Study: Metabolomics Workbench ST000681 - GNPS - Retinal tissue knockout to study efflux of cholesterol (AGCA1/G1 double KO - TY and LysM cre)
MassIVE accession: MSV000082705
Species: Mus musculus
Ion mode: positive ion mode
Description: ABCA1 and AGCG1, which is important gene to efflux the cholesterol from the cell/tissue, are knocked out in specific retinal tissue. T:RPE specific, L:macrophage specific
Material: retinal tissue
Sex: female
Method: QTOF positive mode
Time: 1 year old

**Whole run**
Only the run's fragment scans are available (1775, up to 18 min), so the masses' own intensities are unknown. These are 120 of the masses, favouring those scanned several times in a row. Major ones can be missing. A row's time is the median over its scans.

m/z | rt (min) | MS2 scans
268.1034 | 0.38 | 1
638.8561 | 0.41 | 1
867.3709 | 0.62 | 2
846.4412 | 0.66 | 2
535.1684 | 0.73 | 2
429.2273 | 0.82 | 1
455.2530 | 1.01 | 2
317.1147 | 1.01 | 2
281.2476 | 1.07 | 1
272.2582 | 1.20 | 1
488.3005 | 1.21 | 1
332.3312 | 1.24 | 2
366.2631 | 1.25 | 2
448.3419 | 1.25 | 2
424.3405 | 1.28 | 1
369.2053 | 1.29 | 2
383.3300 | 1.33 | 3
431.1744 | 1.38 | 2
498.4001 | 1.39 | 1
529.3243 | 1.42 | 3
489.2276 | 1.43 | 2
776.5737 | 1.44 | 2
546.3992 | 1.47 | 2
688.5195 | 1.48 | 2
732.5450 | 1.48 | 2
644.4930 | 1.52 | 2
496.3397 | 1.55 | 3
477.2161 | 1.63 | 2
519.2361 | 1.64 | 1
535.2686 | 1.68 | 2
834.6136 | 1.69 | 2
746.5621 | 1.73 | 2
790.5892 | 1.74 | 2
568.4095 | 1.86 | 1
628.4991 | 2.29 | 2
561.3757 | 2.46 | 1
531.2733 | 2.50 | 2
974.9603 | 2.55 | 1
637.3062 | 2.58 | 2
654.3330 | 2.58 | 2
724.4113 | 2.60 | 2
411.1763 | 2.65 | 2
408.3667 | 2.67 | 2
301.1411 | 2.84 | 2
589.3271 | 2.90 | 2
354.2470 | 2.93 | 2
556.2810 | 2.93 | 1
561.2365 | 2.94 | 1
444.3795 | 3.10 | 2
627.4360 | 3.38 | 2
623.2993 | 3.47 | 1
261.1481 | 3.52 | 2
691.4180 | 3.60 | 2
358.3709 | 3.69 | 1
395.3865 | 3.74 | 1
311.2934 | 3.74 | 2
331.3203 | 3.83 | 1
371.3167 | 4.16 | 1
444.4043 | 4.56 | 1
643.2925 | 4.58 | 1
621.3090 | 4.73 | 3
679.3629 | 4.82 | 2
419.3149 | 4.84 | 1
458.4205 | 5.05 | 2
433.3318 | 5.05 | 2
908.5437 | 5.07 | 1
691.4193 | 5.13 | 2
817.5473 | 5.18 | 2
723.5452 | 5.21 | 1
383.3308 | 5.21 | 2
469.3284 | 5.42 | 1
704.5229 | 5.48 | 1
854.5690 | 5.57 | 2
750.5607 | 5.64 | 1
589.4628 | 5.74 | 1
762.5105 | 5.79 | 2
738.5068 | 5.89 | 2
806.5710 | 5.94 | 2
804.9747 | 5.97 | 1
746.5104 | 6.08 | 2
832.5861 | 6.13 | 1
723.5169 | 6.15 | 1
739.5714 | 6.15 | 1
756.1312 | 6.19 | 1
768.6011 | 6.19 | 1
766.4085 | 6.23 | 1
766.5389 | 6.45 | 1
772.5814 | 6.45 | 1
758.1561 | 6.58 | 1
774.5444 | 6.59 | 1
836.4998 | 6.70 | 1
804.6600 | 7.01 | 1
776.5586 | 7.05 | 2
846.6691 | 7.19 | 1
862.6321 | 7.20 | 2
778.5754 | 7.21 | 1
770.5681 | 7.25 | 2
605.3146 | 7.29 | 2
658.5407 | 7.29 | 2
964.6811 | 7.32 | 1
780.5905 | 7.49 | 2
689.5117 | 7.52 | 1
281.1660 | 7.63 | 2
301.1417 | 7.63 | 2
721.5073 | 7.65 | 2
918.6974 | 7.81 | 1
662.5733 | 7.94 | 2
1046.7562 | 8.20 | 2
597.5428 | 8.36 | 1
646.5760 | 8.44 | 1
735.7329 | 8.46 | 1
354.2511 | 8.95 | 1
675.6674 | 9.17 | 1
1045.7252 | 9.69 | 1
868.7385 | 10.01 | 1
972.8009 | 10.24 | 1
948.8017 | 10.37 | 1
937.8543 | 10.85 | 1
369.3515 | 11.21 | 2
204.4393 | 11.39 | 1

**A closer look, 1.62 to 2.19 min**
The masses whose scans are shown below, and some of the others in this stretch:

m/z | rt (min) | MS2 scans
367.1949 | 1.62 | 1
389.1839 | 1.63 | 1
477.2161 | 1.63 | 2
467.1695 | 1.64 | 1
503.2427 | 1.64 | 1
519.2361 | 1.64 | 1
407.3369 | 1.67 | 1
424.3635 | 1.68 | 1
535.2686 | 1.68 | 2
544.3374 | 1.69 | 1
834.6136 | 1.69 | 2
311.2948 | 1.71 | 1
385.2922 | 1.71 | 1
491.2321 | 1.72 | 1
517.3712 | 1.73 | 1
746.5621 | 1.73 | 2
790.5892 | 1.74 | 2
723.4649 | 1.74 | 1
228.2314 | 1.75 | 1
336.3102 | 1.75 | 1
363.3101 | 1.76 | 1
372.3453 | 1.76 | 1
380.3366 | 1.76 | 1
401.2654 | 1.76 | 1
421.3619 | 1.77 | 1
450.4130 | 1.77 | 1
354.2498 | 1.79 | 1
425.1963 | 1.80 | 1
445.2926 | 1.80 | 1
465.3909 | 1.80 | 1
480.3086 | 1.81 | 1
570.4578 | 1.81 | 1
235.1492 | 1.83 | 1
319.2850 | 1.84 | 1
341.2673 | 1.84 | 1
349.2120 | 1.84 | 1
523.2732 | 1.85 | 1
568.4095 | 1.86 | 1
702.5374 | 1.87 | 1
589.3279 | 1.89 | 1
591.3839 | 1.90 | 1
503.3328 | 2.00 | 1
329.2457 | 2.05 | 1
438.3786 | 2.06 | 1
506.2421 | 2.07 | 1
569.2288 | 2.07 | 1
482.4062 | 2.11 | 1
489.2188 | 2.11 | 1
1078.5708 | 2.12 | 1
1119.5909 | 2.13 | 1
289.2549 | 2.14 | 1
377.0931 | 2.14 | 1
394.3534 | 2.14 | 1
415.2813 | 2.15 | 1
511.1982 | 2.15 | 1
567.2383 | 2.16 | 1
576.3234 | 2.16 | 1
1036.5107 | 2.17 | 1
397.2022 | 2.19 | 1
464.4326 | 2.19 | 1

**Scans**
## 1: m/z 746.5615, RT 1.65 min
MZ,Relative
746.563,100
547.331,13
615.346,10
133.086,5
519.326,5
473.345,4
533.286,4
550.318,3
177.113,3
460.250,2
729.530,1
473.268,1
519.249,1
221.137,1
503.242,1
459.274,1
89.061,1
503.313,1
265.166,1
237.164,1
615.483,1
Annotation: Ion formula probably C37H80NO13+. This scan alone may not settle the call.

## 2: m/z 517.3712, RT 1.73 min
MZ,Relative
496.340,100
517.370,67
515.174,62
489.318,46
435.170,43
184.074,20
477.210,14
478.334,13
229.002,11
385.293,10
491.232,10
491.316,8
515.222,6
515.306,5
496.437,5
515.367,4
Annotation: Ion formula C26H54NaO8+; adduct and structure open. Another ion of the same compound would help confirm this. Much of the strong signal is not assigned to this ion.

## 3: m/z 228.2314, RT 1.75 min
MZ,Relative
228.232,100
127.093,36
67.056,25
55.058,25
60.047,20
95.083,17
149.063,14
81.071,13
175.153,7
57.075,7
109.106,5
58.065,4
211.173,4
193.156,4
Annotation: Small ions: 58.065 C3H8N+. Formula: undetermined. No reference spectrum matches.

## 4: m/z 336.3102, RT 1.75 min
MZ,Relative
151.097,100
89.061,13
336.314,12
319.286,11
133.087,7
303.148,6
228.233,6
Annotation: Tentatively Triethylene Glycol Monododecyl Ether, CCCCCCCCCCCCOCCOCCOCCO or a related isomer (C18H38O4, [M+NH4]+). (p = 0.69). Class: Organooxygen compounds.
Peak formulas, by exact mass: 151.097: C6H15O4+ (C12H27N lost) | 319.286: C18H39O4+ (NH3 lost) | 336.314: C18H42NO4+ precursor

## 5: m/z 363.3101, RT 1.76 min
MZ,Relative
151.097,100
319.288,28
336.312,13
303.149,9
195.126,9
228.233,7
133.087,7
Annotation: Tentatively 3,6,9,12-Tetraoxatetracosan-1-ol, CCCCCCCCCCCCOCCOCCOCCOCCO or a related isomer (C20H42O5, [M+H]+). (p = 0.55). Class: Organooxygen compounds. This scan alone may not settle the call.
Peak formulas, by exact mass: 151.097: C6H15O4+
Candidates for C20H42O5 [M+H]+, with the chance of each: 3,6,9,12-Tetraoxatetracosan-1-ol, CCCCCCCCCCCCOCCOCCOCCOCCO: 0.32 | 2-[2-[2-(2-dodecan-2-yloxyethoxy)ethoxy]ethoxy]ethanol, CCCCCCCCCCC(C)OCCOCCOCCOCCO: 0.05 | something else: 0.63

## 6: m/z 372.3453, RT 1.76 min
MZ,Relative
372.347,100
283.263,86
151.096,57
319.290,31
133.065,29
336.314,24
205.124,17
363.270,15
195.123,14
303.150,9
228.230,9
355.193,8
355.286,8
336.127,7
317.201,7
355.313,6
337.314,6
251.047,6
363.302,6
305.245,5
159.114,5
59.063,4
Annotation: Ion formula probably C22H46NO3+. This scan alone may not settle the call.

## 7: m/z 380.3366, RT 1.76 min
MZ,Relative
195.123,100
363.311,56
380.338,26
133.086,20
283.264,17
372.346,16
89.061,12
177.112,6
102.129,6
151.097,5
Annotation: Appears at about the same time as scan 5, and together they fit one molecule, C20H42O5, as [M+H]+ there and [M+NH4]+ here. [M+NH4]+ of C20H42O5; probably 3,6,9,12-Tetraoxatetracosan-1-ol, CCCCCCCCCCCCOCCOCCOCCOCCO or a near isomer. (p = 0.78). Class: Organooxygen compounds.
Peak formulas, by exact mass: 151.097: C6H15O4+ | 195.123: C8H19O5+ (C12H27N lost) | 283.264: C18H35O2+ | 363.311: C20H43O5+ (NH3 lost) | 380.338: C20H46NO5+ precursor

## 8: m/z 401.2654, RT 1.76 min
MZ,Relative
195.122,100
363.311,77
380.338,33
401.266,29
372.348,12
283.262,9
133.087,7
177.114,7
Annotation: Appears at about the same time as scan 7, and together they fit one molecule, C20H42O5, as [M+NH4]+ there and [M+K]+ here. The ion is then C20H42KO5+.

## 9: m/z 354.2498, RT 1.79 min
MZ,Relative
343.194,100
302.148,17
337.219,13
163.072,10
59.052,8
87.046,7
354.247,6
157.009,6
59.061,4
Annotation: Ion formula probably C16H36NO7+. The call may need more than this one scan. Much of the strong signal is not assigned to this ion.

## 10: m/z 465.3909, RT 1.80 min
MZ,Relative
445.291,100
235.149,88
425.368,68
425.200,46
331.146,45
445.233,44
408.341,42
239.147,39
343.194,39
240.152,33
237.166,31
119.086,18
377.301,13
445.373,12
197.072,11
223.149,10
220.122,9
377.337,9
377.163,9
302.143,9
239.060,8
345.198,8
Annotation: Small ions: 119.086 C9H11+. Formula: undetermined. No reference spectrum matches.

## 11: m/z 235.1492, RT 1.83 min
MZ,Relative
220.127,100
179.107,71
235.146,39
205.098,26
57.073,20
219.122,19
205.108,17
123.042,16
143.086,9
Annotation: Ion formula probably C18H19+. This scan alone may not settle the call.

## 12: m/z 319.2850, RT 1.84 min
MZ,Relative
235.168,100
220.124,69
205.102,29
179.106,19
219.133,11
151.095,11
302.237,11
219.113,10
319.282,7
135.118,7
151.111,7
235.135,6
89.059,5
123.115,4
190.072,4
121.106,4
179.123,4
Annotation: Appears at about the same time as scan 4, and the two masses fit one molecule, C18H38O4, as [M+NH4]+ there and [M+H]+ here. That would make the ion C18H39O4+.

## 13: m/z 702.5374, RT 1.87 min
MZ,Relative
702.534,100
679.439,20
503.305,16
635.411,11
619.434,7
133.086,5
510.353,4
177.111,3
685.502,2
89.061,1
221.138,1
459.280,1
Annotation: Ion formula probably C35H76NO12+.

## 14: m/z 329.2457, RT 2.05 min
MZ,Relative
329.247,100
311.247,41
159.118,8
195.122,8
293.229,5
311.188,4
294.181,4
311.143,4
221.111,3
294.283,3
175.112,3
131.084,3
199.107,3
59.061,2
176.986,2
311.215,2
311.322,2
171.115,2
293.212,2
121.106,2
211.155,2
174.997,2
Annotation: Ion formula probably C22H33O2+. The call may need more than this one scan.

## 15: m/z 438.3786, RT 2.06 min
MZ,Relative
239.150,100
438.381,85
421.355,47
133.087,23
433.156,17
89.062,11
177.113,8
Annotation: C23H52NO6+; most likely C23H48O6 as [M+NH4]+. No structure assigned. (p = 0.98). Class: Organooxygen compounds.
Peak formulas, by exact mass: 239.150: C10H23O6+ (C13H29N lost) | 421.355: C23H49O6+ (NH3 lost) | 438.381: C23H52NO6+ precursor
Candidates for C23H48O6 [M+NH4]+, with the chance of each: 2-[2-[2-[2-(2-tridecoxyethoxy)ethoxy]ethoxy]ethoxy]ethanol, CCCCCCCCCCCCCOCCOCCOCCOCCOCCO: 0.16 | CCCCCCCCCCCC(C)OCCOCCOCCOCCOCCO (in silico): 0.06 | something else: 0.78

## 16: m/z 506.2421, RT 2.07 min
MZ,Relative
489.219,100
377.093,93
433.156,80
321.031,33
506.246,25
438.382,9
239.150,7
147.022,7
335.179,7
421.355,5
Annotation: C23H42NO7P2+; most likely C23H38O7P2 as [M+NH4]+. No structure assigned. (p = 0.81).
Peak formulas, by exact mass: 147.022: C5H8O3P+ | 321.031: C11H15O7P2+ (C12H27N lost) | 335.179: C19H28O3P+ | 377.093: C15H23O7P2+ (C8H19N lost) | 433.156: C19H31O7P2+ (C4H11N lost) | 489.219: C23H39O7P2+ (NH3 lost) | 506.246: C23H42NO7P2+ precursor
Candidates for C23H38O7P2 [M+NH4]+, with the chance of each: CC(C)(C)c1cc(C(C)(C)C)c(OP2OCC3(CO2)COP(=O)(O)OC3)c(C(C)(C)C)c1 (in silico): 0.18 | something else: 0.82

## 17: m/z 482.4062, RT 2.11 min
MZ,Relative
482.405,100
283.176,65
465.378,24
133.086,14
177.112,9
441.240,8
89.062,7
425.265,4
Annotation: C25H56NO7+; most likely C25H52O7 as [M+NH4]+. No structure assigned. (p = 0.94). Class: Organooxygen compounds.
Peak formulas, by exact mass: 283.176: C12H27O7+ (C13H29N lost) | 465.378: C25H53O7+ (NH3 lost) | 482.405: C25H56NO7+ precursor
Candidates for C25H52O7 [M+NH4]+, with the chance of each: CCCCCCCCCCCCCOCCOCCOCCOCCOCCOCCO: 0.22 | CCCCCCCCCCCC(C)OCCOCCOCCOCCOCCOCCO (in silico): 0.10 | something else: 0.68

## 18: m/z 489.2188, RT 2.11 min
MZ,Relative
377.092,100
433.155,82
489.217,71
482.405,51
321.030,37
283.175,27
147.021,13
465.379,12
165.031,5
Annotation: Comes out with scan 16, and together they fit one molecule, C23H38O7P2, as [M+NH4]+ there and [M+H]+ here. That would make the ion C23H39O7P2+.
Peak formulas, by exact mass: 147.021: C5H8O3P+ | 165.031: C5H10O4P+ | 321.030: C11H15O7P2+ (C12H24 lost) | 377.092: C15H23O7P2+ (C8H16 lost) | 433.155: C19H31O7P2+ (C4H8 lost) | 489.217: C23H39O7P2+ precursor

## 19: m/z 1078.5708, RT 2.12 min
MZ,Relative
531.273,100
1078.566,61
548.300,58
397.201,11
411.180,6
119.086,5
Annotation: Ion formula probably C66H80NO12+. Another ion of the same compound would help confirm this. Much of the strong signal is not assigned to this ion.

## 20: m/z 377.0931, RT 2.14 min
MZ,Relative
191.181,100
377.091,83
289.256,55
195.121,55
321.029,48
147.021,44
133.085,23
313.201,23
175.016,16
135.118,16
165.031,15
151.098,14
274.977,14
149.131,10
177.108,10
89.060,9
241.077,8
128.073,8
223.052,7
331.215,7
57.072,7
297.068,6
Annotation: Small ions: 135.118 C10H15+, 89.060 C4H9O2+. Formula: undetermined. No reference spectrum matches.

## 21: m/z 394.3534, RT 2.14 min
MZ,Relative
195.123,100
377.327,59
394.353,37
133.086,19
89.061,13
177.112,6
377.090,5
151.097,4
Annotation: C21H48NO5+; most likely C21H44O5 as [M+NH4]+. No structure assigned. (p = 0.95). Class: Organooxygen compounds.
Peak formulas, by exact mass: 151.097: C6H15O4+ | 195.123: C8H19O5+ (C13H29N lost) | 377.327: C21H45O5+ (NH3 lost) | 394.353: C21H48NO5+ precursor
Candidates for C21H44O5 [M+NH4]+, with the chance of each: 2-[2-[2-(2-tridecoxyethoxy)ethoxy]ethoxy]ethanol, CCCCCCCCCCCCCOCCOCCOCCOCCO: 0.26 | 2-[2-[2-[2-(11-methyldodecoxy)ethoxy]ethoxy]ethoxy]ethanol, CC(C)CCCCCCCCCCOCCOCCOCCOCCO: 0.03 | something else: 0.71

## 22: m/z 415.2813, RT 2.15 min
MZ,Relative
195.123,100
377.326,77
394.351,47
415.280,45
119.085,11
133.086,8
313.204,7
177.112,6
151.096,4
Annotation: Elutes with scan 21, and together they fit one molecule, C21H44O5, as [M+NH4]+ there and [M+K]+ here. The ion is then C21H44KO5+.

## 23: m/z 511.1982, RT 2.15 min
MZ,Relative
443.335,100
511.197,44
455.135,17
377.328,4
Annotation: Ion formula probably C23H38NaO7P2+. Another ion of the same compound would help confirm this. Much of the strong signal is not assigned to this ion.

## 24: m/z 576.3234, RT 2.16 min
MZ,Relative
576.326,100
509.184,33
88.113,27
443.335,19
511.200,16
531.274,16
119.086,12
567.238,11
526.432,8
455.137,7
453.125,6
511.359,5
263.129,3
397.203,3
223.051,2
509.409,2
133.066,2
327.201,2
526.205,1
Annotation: Small ions: 119.086 C9H11+, 88.113 C5H14N+. Formula: undetermined. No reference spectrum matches.

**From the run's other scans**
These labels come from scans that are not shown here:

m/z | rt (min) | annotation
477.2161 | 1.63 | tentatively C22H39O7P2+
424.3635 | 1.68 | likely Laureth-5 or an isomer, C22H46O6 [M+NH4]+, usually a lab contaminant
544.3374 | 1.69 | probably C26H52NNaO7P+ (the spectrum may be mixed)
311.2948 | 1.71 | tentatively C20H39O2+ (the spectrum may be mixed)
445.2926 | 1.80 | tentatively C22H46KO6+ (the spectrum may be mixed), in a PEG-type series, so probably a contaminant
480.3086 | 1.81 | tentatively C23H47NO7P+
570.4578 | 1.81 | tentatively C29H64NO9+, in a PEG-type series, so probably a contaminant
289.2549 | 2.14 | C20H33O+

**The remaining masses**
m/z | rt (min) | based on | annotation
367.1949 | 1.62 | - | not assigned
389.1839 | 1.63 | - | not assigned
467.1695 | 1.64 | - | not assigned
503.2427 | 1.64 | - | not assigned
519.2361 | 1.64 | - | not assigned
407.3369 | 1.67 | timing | probably [M+H]+ of the molecule that gives 424.3635 (likely Laureth-5 or an isomer), usually a lab contaminant
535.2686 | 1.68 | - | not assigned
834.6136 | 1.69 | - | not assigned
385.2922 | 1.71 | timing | probably [M+Na]+ of the molecule that gives 380.3366 (likely 3,6,9,12-Tetraoxatetracosan-1-ol or an isomer), usually a lab contaminant
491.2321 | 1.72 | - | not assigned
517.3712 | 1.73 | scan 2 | probably C26H54NaO8+ (the spectrum may be mixed), in a PEG-type series, so probably a contaminant
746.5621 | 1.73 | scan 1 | tentatively C37H80NO13+
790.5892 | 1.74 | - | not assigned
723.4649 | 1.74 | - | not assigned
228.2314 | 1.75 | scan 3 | not assigned
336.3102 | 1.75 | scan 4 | tentatively Triethylene Glycol Monododecyl Ether or an isomer, C18H38O4 [M+NH4]+, usually a lab contaminant
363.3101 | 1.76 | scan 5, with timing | probably [M+H]+ of the molecule that gives 380.3366 (likely 3,6,9,12-Tetraoxatetracosan-1-ol or an isomer), usually a lab contaminant
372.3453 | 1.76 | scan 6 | tentatively C22H46NO3+
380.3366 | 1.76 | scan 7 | likely 3,6,9,12-Tetraoxatetracosan-1-ol or an isomer, C20H42O5 [M+NH4]+, usually a lab contaminant
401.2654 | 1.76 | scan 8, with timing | probably [M+K]+ of the molecule that gives 380.3366 (likely 3,6,9,12-Tetraoxatetracosan-1-ol or an isomer), usually a lab contaminant
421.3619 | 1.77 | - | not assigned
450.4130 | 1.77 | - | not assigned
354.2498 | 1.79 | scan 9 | tentatively C16H36NO7+ (the spectrum may be mixed)
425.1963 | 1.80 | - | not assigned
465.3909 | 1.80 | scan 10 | not assigned
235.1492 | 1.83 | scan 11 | tentatively C18H19+
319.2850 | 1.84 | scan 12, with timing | probably [M+H]+ of the molecule that gives 336.3102 (tentatively Triethylene Glycol Monododecyl Ether or an isomer), usually a lab contaminant
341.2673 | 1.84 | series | probably an ethoxylated polymer, in a series with steps of C2H4O
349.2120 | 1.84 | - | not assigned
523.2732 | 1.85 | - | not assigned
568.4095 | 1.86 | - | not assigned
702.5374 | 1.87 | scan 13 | tentatively C35H76NO12+
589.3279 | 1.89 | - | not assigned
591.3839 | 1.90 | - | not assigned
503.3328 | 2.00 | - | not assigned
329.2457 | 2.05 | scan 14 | tentatively C22H33O2+
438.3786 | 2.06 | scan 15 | probably C23H48O6 [M+NH4]+, in a PEG-type series, so probably a contaminant
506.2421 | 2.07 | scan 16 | probably C23H38O7P2 [M+NH4]+
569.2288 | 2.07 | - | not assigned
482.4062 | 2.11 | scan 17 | probably C25H52O7 [M+NH4]+, in a PEG-type series, so probably a contaminant
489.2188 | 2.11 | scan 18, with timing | probably [M+H]+ of the molecule that gives 506.2421 (C23H38O7P2)
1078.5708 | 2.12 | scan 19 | tentatively C66H80NO12+ (the spectrum may be mixed)
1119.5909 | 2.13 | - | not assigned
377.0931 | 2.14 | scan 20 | not assigned
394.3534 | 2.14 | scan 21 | probably C21H44O5 [M+NH4]+, in a PEG-type series, so probably a contaminant
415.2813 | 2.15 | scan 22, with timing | probably [M+K]+ of the molecule that gives 394.3534 (C21H44O5), in a PEG-type series, so probably a contaminant
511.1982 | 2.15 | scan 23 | tentatively C23H38NaO7P2+ (the spectrum may be mixed)
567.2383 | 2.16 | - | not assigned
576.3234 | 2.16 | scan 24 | not assigned
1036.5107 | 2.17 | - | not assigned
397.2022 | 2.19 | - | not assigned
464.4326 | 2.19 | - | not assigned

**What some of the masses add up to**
- At 1.68 min, 2 masses probably come from one molecule, likely Laureth-5 or an isomer (C22H46O6), usually a lab contaminant: 424.3635 [M+NH4]+ and 407.3369 [M+H]+.
- At 1.75 min, 2 masses probably come from one molecule, tentatively Triethylene Glycol Monododecyl Ether or an isomer (C18H38O4), usually a lab contaminant: 336.3102 [M+NH4]+ and 319.2850 [M+H]+.
- At 1.76 min, 4 masses probably come from one molecule, likely 3,6,9,12-Tetraoxatetracosan-1-ol or an isomer (C20H42O5), usually a lab contaminant: 380.3366 [M+NH4]+, 363.3101 [M+H]+, 385.2922 [M+Na]+ and 401.2654 [M+K]+.
- At 2.07 min, 2 masses probably come from one molecule, C23H38O7P2: 506.2421 [M+NH4]+ and 489.2188 [M+H]+.
- At 2.14 min, 2 masses probably come from one molecule, C21H44O5, in a PEG-type series, so probably a contaminant: 394.3534 [M+NH4]+ and 415.2813 [M+K]+.